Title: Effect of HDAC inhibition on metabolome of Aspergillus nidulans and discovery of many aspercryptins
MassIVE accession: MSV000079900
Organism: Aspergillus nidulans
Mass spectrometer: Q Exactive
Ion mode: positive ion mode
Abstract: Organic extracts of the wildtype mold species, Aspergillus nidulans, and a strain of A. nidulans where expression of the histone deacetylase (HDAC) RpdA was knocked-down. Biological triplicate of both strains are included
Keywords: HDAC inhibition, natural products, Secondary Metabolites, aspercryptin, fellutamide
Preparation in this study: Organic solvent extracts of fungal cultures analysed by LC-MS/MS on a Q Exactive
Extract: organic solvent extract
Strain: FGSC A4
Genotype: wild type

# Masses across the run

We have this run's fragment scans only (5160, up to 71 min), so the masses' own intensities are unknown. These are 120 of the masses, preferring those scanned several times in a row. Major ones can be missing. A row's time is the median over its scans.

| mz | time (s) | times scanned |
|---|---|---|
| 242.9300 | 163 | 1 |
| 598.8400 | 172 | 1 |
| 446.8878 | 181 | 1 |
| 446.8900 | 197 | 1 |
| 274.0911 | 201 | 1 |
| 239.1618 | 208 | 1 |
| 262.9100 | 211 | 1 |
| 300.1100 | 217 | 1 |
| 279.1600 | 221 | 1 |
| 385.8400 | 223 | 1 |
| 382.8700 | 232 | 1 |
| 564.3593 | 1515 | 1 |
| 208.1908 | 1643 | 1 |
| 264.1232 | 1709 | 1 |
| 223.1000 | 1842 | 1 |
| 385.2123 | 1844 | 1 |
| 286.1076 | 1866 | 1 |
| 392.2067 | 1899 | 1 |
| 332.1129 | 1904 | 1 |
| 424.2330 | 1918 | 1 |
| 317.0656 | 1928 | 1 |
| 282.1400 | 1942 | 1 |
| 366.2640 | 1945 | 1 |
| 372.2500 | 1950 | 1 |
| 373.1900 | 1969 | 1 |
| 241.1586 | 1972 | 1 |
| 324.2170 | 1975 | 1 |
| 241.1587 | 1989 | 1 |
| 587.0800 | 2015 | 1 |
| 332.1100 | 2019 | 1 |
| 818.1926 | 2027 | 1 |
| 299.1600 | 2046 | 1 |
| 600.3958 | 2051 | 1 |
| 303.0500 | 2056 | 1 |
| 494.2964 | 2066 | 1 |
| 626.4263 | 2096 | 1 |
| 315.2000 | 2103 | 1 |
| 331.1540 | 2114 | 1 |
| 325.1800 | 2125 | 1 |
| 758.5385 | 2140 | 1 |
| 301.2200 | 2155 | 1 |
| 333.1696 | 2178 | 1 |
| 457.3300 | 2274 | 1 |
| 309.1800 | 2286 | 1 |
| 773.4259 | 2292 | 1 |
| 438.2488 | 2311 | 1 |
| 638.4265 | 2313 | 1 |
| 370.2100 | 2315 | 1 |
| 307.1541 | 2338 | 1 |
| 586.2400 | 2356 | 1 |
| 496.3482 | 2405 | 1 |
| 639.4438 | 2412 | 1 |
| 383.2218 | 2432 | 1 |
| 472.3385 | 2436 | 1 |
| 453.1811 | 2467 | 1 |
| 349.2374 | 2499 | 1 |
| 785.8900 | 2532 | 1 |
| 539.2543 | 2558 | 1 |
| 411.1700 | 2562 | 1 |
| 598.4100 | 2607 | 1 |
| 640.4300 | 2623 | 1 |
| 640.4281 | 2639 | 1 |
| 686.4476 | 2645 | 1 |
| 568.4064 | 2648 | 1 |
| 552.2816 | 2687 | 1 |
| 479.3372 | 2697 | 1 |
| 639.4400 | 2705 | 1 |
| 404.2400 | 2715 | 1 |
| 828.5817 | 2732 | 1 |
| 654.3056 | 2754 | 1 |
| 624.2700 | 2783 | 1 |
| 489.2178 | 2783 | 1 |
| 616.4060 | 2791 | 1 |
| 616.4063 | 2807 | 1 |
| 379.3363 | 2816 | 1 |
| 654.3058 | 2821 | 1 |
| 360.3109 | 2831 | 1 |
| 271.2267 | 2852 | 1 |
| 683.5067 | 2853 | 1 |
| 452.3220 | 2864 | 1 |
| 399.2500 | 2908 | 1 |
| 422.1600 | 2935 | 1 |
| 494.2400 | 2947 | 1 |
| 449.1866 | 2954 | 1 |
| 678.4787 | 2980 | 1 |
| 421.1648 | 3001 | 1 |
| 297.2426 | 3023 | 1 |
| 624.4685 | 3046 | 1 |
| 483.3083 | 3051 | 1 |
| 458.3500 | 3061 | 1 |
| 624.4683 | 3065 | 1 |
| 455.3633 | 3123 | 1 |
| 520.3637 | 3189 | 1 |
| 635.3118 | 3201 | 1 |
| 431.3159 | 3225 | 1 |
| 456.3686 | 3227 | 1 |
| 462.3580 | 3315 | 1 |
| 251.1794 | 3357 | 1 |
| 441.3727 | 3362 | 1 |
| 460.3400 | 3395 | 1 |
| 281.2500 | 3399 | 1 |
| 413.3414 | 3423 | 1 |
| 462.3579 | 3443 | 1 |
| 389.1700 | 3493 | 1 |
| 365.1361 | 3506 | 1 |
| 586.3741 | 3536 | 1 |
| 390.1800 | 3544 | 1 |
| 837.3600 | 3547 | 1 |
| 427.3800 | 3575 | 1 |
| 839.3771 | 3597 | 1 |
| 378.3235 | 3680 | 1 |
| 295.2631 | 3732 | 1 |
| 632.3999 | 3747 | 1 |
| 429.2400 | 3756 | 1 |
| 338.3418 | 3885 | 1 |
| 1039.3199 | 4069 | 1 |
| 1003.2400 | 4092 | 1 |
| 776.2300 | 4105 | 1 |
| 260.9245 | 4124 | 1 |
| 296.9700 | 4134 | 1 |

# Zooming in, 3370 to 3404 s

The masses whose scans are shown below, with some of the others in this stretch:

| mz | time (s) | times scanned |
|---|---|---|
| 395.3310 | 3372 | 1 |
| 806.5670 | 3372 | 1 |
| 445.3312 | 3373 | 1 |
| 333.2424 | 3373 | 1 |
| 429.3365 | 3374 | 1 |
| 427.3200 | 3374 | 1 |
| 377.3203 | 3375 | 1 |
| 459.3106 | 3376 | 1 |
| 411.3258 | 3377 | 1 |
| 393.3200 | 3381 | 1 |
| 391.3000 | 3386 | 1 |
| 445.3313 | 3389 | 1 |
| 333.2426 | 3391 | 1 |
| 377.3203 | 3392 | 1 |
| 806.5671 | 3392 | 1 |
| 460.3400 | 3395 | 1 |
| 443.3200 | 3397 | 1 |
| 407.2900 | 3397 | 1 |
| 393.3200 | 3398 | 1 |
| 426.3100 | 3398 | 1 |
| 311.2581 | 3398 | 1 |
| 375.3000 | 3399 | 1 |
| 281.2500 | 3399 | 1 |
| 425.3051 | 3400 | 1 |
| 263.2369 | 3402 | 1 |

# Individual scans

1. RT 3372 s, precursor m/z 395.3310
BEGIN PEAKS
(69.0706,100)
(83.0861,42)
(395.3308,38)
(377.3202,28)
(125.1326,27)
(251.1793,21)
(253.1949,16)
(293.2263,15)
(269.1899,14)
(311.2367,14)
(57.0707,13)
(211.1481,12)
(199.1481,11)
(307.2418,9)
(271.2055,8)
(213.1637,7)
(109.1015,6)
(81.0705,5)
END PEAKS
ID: Composition C28H43O+; not identified further. Class: Steroids and steroid derivatives.
Peak formulas, by exact mass:
- m/z 57.0707 C4H9+
- m/z 69.0706 C5H9+
- m/z 81.0705 C6H9+
- m/z 83.0861 C6H11+
- m/z 109.1015 C8H13+
- m/z 125.1326 C9H17+
- m/z 199.1481 C15H19+
- m/z 211.1481 C16H19+
- m/z 213.1637 C16H21+
- m/z 251.1793 C19H23+
- m/z 253.1949 C19H25+
- m/z 269.1899 C19H25O+
- m/z 271.2055 C19H27O+
- m/z 293.2263 C22H29+
- m/z 307.2418 C23H31+ (C5H12O lost)
- m/z 311.2367 C22H31O+ (C6H12 lost)
- m/z 377.3202 C28H41+ (H2O lost)
- m/z 395.3308 C28H43O+ (precursor)

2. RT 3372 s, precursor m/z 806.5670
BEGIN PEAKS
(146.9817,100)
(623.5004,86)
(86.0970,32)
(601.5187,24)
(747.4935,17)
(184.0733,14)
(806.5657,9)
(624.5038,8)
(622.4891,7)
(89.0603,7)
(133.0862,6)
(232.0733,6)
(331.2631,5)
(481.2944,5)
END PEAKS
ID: Ion formula probably C44H82NNaO8P+. Class: Glycerophospholipids.
Peak formulas, by exact mass:
- m/z 86.0970 C5H12N+
- m/z 146.9817 C2H5NaO4P+
- m/z 481.2944 C23H46O8P+
- m/z 747.4935 C41H73NaO8P+ (C3H9N lost)
- m/z 806.5657 C44H82NNaO8P+ (precursor)

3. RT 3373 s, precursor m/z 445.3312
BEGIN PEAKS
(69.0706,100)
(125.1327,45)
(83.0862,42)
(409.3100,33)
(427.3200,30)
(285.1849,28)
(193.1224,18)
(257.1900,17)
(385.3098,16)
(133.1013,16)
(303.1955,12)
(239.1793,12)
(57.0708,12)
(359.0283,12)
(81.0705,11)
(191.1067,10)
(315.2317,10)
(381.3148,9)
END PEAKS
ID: Composition C28H45O4+; not identified further.
Peak formulas, by exact mass:
- m/z 57.0708 C4H9+
- m/z 69.0706 C5H9+
- m/z 81.0705 C6H9+
- m/z 83.0862 C6H11+
- m/z 125.1327 C9H17+
- m/z 133.1013 C10H13+
- m/z 191.1067 C12H15O2+
- m/z 193.1224 C12H17O2+
- m/z 239.1793 C18H23+
- m/z 257.1900 C18H25O+
- m/z 285.1849 C19H25O2+
- m/z 303.1955 C19H27O3+
- m/z 315.2317 C21H31O2+
- m/z 381.3148 C27H41O+ (CH2O2 + H2O lost)
- m/z 385.3098 C26H41O2+ (C2H4O2 lost)
- m/z 409.3100 C28H41O2+ (2 H2O lost)

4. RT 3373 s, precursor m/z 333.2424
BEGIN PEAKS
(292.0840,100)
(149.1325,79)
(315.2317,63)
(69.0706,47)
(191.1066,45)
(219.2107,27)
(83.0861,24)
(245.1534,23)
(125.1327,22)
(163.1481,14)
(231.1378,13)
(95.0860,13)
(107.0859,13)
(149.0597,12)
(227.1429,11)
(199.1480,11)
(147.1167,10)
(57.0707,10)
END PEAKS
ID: Likely formula C21H32O3 ([M+H]+, ion C21H33O3+).
Candidates for C21H32O3 [M+H]+, with the chance of each:
- Demethylincisterol A3, CC(C)C(C)C=CC(C)C1CCC2C3=CC(=O)OC3(O)CCC21C: 0.05
- Camphosterol A, CC(C=CC(C)C1CCC2C3=CC(=O)OC3CCC21C)C(C)CO: 0.05
- something else: 0.90
Peak formulas, by exact mass:
- m/z 57.0707 C4H9+
- m/z 69.0706 C5H9+
- m/z 83.0861 C6H11+
- m/z 95.0860 C7H11+
- m/z 107.0859 C8H11+
- m/z 125.1327 C9H17+
- m/z 147.1167 C11H15+
- m/z 149.0597 C9H9O2+
- m/z 149.1325 C11H17+
- m/z 163.1481 C12H19+
- m/z 191.1066 C12H15O2+
- m/z 199.1480 C15H19+
- m/z 219.2107 C16H27+
- m/z 231.1378 C15H19O2+
- m/z 245.1534 C16H21O2+ (C5H12O lost)
- m/z 315.2317 C21H31O2+ (H2O lost)

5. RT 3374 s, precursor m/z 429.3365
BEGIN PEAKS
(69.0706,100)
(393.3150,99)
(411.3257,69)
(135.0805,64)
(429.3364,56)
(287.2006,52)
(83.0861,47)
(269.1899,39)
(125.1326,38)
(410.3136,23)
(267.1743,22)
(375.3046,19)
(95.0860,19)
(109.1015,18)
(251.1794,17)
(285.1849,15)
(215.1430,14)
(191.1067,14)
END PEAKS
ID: Composition C28H45O3+; not identified further.
Peak formulas, by exact mass:
- m/z 69.0706 C5H9+
- m/z 83.0861 C6H11+
- m/z 95.0860 C7H11+
- m/z 109.1015 C8H13+
- m/z 125.1326 C9H17+
- m/z 135.0805 C9H11O+
- m/z 191.1067 C12H15O2+
- m/z 215.1430 C15H19O+
- m/z 269.1899 C19H25O+
- m/z 285.1849 C19H25O2+
- m/z 287.2006 C19H27O2+
- m/z 375.3046 C28H39+ (3 H2O lost)
- m/z 393.3150 C28H41O+ (2 H2O lost)
- m/z 411.3257 C28H43O2+ (H2O lost)
- m/z 429.3364 C28H45O3+ (precursor)

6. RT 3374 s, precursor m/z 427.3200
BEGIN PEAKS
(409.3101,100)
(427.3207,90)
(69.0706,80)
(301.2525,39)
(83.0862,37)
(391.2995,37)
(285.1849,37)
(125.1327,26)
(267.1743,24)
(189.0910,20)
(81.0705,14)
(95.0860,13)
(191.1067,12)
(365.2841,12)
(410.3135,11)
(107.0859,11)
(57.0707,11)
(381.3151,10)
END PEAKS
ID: Composition C28H43O3+; not identified further. Class: Steroids and steroid derivatives.
Peak formulas, by exact mass:
- m/z 57.0707 C4H9+
- m/z 69.0706 C5H9+
- m/z 81.0705 C6H9+
- m/z 83.0862 C6H11+
- m/z 95.0860 C7H11+
- m/z 107.0859 C8H11+
- m/z 125.1327 C9H17+
- m/z 189.0910 C12H13O2+
- m/z 191.1067 C12H15O2+
- m/z 267.1743 C19H23O+
- m/z 285.1849 C19H25O2+
- m/z 301.2525 C21H33O+
- m/z 365.2841 C26H37O+ (C2H6O2 lost)
- m/z 381.3151 C27H41O+ (CH2O2 lost)
- m/z 391.2995 C28H39O+ (2 H2O lost)
- m/z 409.3101 C28H41O2+ (H2O lost)
- m/z 427.3207 C28H43O3+ (precursor)

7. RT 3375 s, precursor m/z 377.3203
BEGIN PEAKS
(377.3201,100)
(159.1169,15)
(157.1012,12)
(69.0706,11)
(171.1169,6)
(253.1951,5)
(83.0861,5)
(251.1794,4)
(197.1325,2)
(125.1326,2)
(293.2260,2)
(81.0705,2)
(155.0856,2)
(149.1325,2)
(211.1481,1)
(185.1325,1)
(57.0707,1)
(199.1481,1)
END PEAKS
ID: Composition C28H41+; not identified further.
Candidates for C28H44O2 [M+H-2H2O]+, with the chance of each:
- CC1=C(C=CC2=CCCC3(C)C2CCC3C(C)C=CC(C)C(C)C)CC(O)CC1O: 0.06
- CC(C)C(C)C=CC(C)C1CCC2C3=C(CCC21C)C1(C)CCC(O)CC1(O)C=C3 (in silico): 0.05
- something else: 0.89
Peak formulas, by exact mass:
- m/z 57.0707 C4H9+
- m/z 69.0706 C5H9+
- m/z 81.0705 C6H9+
- m/z 83.0861 C6H11+
- m/z 125.1326 C9H17+
- m/z 149.1325 C11H17+
- m/z 155.0856 C12H11+
- m/z 157.1012 C12H13+
- m/z 159.1169 C12H15+
- m/z 171.1169 C13H15+
- m/z 185.1325 C14H17+
- m/z 197.1325 C15H17+
- m/z 199.1481 C15H19+
- m/z 211.1481 C16H19+
- m/z 251.1794 C19H23+
- m/z 253.1951 C19H25+
- m/z 293.2260 C22H29+ (C6H12 lost)
- m/z 377.3201 C28H41+ (precursor)

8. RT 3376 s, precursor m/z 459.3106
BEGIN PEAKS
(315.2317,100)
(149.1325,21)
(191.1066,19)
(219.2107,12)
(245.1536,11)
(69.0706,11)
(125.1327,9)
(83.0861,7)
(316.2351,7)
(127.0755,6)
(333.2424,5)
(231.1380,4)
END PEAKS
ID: Composition C28H43O5+; not identified further. Class: Prenol lipids.
Peak formulas, by exact mass:
- m/z 69.0706 C5H9+
- m/z 83.0861 C6H11+
- m/z 125.1327 C9H17+
- m/z 127.0755 C7H11O2+
- m/z 149.1325 C11H17+
- m/z 191.1066 C12H15O2+
- m/z 219.2107 C16H27+
- m/z 231.1380 C15H19O2+
- m/z 245.1536 C16H21O2+
- m/z 315.2317 C21H31O2+
- m/z 333.2424 C21H33O3+

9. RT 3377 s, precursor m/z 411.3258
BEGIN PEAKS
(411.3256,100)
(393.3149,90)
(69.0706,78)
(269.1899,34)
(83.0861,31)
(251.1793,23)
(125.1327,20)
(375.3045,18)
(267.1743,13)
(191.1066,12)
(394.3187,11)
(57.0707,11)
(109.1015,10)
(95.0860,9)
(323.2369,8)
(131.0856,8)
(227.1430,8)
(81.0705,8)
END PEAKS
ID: Composition C28H43O2+; not identified further.
Peak formulas, by exact mass:
- m/z 57.0707 C4H9+
- m/z 69.0706 C5H9+
- m/z 81.0705 C6H9+
- m/z 83.0861 C6H11+
- m/z 95.0860 C7H11+
- m/z 109.1015 C8H13+
- m/z 125.1327 C9H17+
- m/z 131.0856 C10H11+
- m/z 191.1066 C12H15O2+
- m/z 227.1430 C16H19O+
- m/z 251.1793 C19H23+
- m/z 267.1743 C19H23O+
- m/z 269.1899 C19H25O+
- m/z 323.2369 C23H31O+ (C5H12O lost)
- m/z 375.3045 C28H39+ (2 H2O lost)
- m/z 393.3149 C28H41O+ (H2O lost)
- m/z 411.3256 C28H43O2+ (precursor)

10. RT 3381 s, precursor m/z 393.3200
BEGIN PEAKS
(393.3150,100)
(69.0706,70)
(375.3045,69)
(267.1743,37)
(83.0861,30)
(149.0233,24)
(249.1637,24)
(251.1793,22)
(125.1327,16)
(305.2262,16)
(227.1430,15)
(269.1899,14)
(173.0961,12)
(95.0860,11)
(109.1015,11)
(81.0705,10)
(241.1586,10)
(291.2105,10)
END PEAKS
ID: Fragments with one fitting formula: 125.1327 C9H17+, 109.1015 C8H13+, 95.0860 C7H11+, 83.0861 C6H11+, 81.0705 C6H9+, 69.0706 C5H9+.

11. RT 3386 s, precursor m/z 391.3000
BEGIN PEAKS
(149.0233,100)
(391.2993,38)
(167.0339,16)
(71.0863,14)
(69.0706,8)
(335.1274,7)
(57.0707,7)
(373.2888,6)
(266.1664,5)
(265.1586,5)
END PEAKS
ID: Ion formula probably C28H39O+. This ion alone may not settle the call. Much of the strong signal is not assigned to this ion.

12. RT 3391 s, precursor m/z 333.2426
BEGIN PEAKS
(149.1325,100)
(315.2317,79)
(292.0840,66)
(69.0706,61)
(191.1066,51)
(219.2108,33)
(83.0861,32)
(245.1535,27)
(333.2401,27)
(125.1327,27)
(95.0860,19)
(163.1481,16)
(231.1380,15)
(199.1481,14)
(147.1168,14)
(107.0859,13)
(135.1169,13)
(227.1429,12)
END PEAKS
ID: Likely formula C21H32O3 ([M+H]+, ion C21H33O3+). Class: Prenol lipids.
Candidates for C21H32O3 [M+H]+, with the chance of each:
- Demethylincisterol A3, CC(C)C(C)C=CC(C)C1CCC2C3=CC(=O)OC3(O)CCC21C: 0.17
- Camphosterol A, CC(C=CC(C)C1CCC2C3=CC(=O)OC3CCC21C)C(C)CO: 0.12
- Fusariumin C, CCC(C)C(C)C=CC(C)C1CCC2=C(C(=O)O)C(=O)CCC21C: 0.05
- Fusosteride A, CC(C)C(C)C=CC(C)C1CCC2=C(CC(=O)O)C(=O)CCC21C: 0.05
- something else: 0.61
Peak formulas, by exact mass:
- m/z 69.0706 C5H9+
- m/z 83.0861 C6H11+
- m/z 95.0860 C7H11+
- m/z 107.0859 C8H11+
- m/z 125.1327 C9H17+
- m/z 135.1169 C10H15+
- m/z 147.1168 C11H15+
- m/z 149.1325 C11H17+
- m/z 163.1481 C12H19+
- m/z 191.1066 C12H15O2+
- m/z 199.1481 C15H19+
- m/z 219.2108 C16H27+
- m/z 231.1380 C15H19O2+
- m/z 245.1535 C16H21O2+ (C5H12O lost)
- m/z 315.2317 C21H31O2+ (H2O lost)
- m/z 333.2401 C21H33O3+ (precursor)

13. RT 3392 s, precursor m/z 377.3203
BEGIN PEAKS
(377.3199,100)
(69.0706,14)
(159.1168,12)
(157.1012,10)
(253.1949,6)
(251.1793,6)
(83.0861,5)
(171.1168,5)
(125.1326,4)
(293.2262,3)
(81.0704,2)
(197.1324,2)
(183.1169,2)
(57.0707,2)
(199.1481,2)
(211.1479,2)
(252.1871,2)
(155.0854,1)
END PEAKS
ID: Likely formula C28H44O2 ([M+H-2H2O]+, ion C28H41+).
Candidates for C28H44O2 [M+H-2H2O]+, with the chance of each:
- 5,6-Epoxyergosterol, CC(C)C(C)C=CC(C)C1CCC2C3=CC4OC45CC(O)CCC5(C)C3CCC21C: 0.07
- CC(C)C(C)C=CC(C)C1CCC2C3=CCC4(O)CC(O)CCC4(C)C3=CCC21C (in silico): 0.04
- CC(C)C(C)C=CC(C)C1CCC2C3=CC(O)C4=CC(O)CCC4(C)C3CCC21C (in silico): 0.04
- something else: 0.85
Peak formulas, by exact mass:
- m/z 57.0707 C4H9+
- m/z 69.0706 C5H9+
- m/z 81.0704 C6H9+
- m/z 83.0861 C6H11+
- m/z 125.1326 C9H17+
- m/z 155.0854 C12H11+
- m/z 157.1012 C12H13+
- m/z 159.1168 C12H15+
- m/z 171.1168 C13H15+
- m/z 183.1169 C14H15+
- m/z 197.1324 C15H17+
- m/z 199.1481 C15H19+
- m/z 211.1479 C16H19+
- m/z 251.1793 C19H23+
- m/z 252.1871 C19H24+•
- m/z 253.1949 C19H25+
- m/z 293.2262 C22H29+ (C6H12 lost)
- m/z 377.3199 C28H41+ (precursor)

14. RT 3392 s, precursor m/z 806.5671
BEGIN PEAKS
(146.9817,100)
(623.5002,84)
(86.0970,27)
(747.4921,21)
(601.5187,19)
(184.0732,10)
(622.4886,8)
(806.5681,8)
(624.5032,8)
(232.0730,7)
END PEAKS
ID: Ion formula probably C44H82NNaO8P+. Class: Glycerophospholipids.
Peak formulas, by exact mass:
- m/z 86.0970 C5H12N+
- m/z 146.9817 C2H5NaO4P+
- m/z 806.5681 C44H82NNaO8P+ (precursor)

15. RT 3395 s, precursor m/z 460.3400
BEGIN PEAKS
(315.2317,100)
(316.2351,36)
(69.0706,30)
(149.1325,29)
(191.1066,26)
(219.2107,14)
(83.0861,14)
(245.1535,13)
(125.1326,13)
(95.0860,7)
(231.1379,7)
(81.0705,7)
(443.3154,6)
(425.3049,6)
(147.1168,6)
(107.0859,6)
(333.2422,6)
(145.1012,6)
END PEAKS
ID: Fragments with one fitting formula: 149.1325 C11H17+, 147.1168 C11H15+, 145.1012 C11H13+, 125.1326 C9H17+, 107.0859 C8H11+, 95.0860 C7H11+, 83.0861 C6H11+, 81.0705 C6H9+, 69.0706 C5H9+.

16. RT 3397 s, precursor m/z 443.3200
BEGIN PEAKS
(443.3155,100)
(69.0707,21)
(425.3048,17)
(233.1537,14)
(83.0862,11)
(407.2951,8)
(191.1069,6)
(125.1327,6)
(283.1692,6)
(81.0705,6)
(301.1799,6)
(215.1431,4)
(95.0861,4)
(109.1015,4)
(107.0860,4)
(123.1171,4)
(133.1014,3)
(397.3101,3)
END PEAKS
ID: Fragments with one fitting formula: 133.1014 C10H13+, 125.1327 C9H17+, 123.1171 C9H15+, 109.1015 C8H13+, 107.0860 C8H11+, 95.0861 C7H11+, 83.0862 C6H11+, 81.0705 C6H9+, 69.0707 C5H9+.

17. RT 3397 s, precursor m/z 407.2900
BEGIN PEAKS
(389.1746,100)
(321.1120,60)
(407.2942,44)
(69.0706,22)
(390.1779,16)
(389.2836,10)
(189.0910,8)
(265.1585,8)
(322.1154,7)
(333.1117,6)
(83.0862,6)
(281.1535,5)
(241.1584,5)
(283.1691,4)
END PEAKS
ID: Fragments with one fitting formula: 83.0862 C6H11+, 69.0706 C5H9+.

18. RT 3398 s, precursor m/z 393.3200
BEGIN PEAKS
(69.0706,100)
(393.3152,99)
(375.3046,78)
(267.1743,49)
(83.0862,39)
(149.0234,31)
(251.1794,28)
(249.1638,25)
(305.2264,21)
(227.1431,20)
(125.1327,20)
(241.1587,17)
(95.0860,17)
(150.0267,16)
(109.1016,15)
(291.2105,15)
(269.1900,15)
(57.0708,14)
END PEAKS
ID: Fragments with one fitting formula: 125.1327 C9H17+, 109.1016 C8H13+, 95.0860 C7H11+, 83.0862 C6H11+, 69.0706 C5H9+.

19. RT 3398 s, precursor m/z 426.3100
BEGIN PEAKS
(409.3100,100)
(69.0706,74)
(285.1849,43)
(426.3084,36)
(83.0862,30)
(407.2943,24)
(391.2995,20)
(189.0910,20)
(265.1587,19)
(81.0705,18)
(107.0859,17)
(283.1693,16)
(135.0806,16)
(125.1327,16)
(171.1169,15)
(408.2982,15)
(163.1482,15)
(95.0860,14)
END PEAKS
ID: Ion formula probably C28H41O3+. What was isolated is the M+1 isotope of that ion.

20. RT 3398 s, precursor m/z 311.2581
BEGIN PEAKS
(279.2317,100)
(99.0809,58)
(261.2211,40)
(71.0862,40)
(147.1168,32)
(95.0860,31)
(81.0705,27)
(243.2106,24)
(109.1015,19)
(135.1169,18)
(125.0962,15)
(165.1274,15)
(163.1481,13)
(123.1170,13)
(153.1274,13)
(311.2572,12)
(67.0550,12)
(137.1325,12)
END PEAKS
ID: Level 3: related to FA 18:2;O, with +CH2 (+14.0157 Da). Formula C19H34O3, [M+H]+. Most simply one more CH2 (methylated form or homolog), position undetermined. The scaffold is a hypothesis.
Peak formulas, by exact mass:
- m/z 67.0550 C5H7+
- m/z 71.0862 C5H11+
- m/z 81.0705 C6H9+
- m/z 95.0860 C7H11+
- m/z 99.0809 C6H11O+
- m/z 109.1015 C8H13+
- m/z 123.1170 C9H15+
- m/z 125.0962 C8H13O+
- m/z 135.1169 C10H15+
- m/z 137.1325 C10H17+
- m/z 147.1168 C11H15+
- m/z 153.1274 C10H17O+
- m/z 163.1481 C12H19+
- m/z 165.1274 C11H17O+
- m/z 243.2106 C18H27+
- m/z 261.2211 C18H29O+
- m/z 279.2317 C18H31O2+ (CH4O lost)
- m/z 311.2572 C19H35O3+ (precursor)

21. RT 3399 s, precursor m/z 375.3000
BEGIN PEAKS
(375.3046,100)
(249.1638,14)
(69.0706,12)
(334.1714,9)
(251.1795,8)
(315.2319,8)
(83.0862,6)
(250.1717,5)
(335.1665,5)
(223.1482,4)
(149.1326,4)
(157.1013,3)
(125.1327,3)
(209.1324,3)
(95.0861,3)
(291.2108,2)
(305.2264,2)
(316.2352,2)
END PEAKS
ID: Fragments with one fitting formula: 157.1013 C12H13+, 149.1326 C11H17+, 125.1327 C9H17+, 95.0861 C7H11+, 83.0862 C6H11+, 69.0706 C5H9+.

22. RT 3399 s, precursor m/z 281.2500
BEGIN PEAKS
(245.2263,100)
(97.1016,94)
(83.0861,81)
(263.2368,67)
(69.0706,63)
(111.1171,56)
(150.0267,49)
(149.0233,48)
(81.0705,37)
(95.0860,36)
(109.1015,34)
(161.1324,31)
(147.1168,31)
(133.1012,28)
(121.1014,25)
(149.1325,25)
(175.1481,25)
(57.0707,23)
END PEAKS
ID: Fragments with one fitting formula: 83.0861 C6H11+, 81.0705 C6H9+, 69.0706 C5H9+, 57.0707 C4H9+.

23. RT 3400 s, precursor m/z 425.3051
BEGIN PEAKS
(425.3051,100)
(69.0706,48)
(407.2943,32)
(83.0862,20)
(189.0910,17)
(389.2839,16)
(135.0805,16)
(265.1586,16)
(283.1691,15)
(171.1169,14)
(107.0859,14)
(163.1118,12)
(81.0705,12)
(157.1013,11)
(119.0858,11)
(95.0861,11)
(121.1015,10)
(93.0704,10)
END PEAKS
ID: Composition C28H41O3+; not identified further. Class: Steroids and steroid derivatives.
Peak formulas, by exact mass:
- m/z 69.0706 C5H9+
- m/z 81.0705 C6H9+
- m/z 83.0862 C6H11+
- m/z 93.0704 C7H9+
- m/z 95.0861 C7H11+
- m/z 107.0859 C8H11+
- m/z 119.0858 C9H11+
- m/z 121.1015 C9H13+
- m/z 135.0805 C9H11O+
- m/z 157.1013 C12H13+
- m/z 163.1118 C11H15O+
- m/z 171.1169 C13H15+
- m/z 189.0910 C12H13O2+
- m/z 265.1586 C19H21O+
- m/z 283.1691 C19H23O2+
- m/z 389.2839 C28H37O+ (2 H2O lost)
- m/z 407.2943 C28H39O2+ (H2O lost)
- m/z 425.3051 C28H41O3+ (precursor)

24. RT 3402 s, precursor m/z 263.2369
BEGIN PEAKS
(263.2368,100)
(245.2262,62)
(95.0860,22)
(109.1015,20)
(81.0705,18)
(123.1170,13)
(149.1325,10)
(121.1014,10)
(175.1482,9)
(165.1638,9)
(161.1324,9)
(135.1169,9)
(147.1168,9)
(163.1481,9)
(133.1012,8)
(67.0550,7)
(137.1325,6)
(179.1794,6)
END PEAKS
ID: Composition C18H31O+; not identified further. Class: Fatty Acyls.
Peak formulas, by exact mass:
- m/z 67.0550 C5H7+
- m/z 81.0705 C6H9+
- m/z 95.0860 C7H11+
- m/z 109.1015 C8H13+
- m/z 121.1014 C9H13+
- m/z 123.1170 C9H15+
- m/z 133.1012 C10H13+
- m/z 135.1169 C10H15+
- m/z 137.1325 C10H17+
- m/z 147.1168 C11H15+
- m/z 149.1325 C11H17+
- m/z 161.1324 C12H17+
- m/z 163.1481 C12H19+
- m/z 165.1638 C12H21+ (C6H10O lost)
- m/z 175.1482 C13H19+ (C5H12O lost)
- m/z 179.1794 C13H23+ (C5H8O lost)
- m/z 245.2262 C18H29+ (H2O lost)
- m/z 263.2368 C18H31O+ (precursor)

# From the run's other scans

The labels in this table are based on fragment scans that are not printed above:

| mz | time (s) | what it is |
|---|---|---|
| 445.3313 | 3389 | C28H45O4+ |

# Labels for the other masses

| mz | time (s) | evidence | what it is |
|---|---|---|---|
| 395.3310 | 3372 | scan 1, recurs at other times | C28H43O+ (perhaps background, or a peak's tail) |
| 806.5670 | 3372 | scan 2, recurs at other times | tentatively C44H82NNaO8P+ (perhaps background, or a peak's tail) |
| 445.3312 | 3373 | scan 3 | C28H45O4+ |
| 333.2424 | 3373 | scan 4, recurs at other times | probably C21H32O3 [M+H]+ (perhaps background, or a peak's tail) |
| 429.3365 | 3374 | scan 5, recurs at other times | C28H45O3+ (perhaps background, or a peak's tail) |
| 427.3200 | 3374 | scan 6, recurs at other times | C28H43O3+ (perhaps background, or a peak's tail) |
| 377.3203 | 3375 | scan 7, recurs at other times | C28H41+ (perhaps background, or a peak's tail) |
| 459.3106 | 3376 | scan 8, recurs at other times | C28H43O5+ (perhaps background, or a peak's tail) |
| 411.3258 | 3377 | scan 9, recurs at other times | C28H43O2+ (perhaps background, or a peak's tail) |
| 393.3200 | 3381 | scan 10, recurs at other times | no label (perhaps background, or a peak's tail) |
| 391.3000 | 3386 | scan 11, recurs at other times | tentatively C28H39O+ (the spectrum may be mixed) (perhaps background, or a peak's tail) |
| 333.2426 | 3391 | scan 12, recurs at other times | probably C21H32O3 [M+H]+ (perhaps background, or a peak's tail) |
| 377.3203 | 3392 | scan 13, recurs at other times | probably C28H44O2 [M+H-2H2O]+ (perhaps background, or a peak's tail) |
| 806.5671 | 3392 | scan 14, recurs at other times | tentatively C44H82NNaO8P+ (perhaps background, or a peak's tail) |
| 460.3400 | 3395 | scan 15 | no label |
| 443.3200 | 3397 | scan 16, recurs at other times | no label (perhaps background, or a peak's tail) |
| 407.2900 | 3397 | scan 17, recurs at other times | no label (perhaps background, or a peak's tail) |
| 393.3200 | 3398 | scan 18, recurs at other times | no label (perhaps background, or a peak's tail) |
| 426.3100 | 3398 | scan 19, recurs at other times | perhaps an isotope peak of C28H41O3+ (perhaps background, or a peak's tail) |
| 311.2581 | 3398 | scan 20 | probably C19H34O3 [M+H]+ |
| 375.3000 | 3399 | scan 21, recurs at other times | no label (perhaps background, or a peak's tail) |
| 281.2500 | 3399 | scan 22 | no label |
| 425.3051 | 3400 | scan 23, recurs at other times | C28H41O3+ (perhaps background, or a peak's tail) |
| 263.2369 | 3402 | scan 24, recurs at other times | C18H31O+ (perhaps background, or a peak's tail) |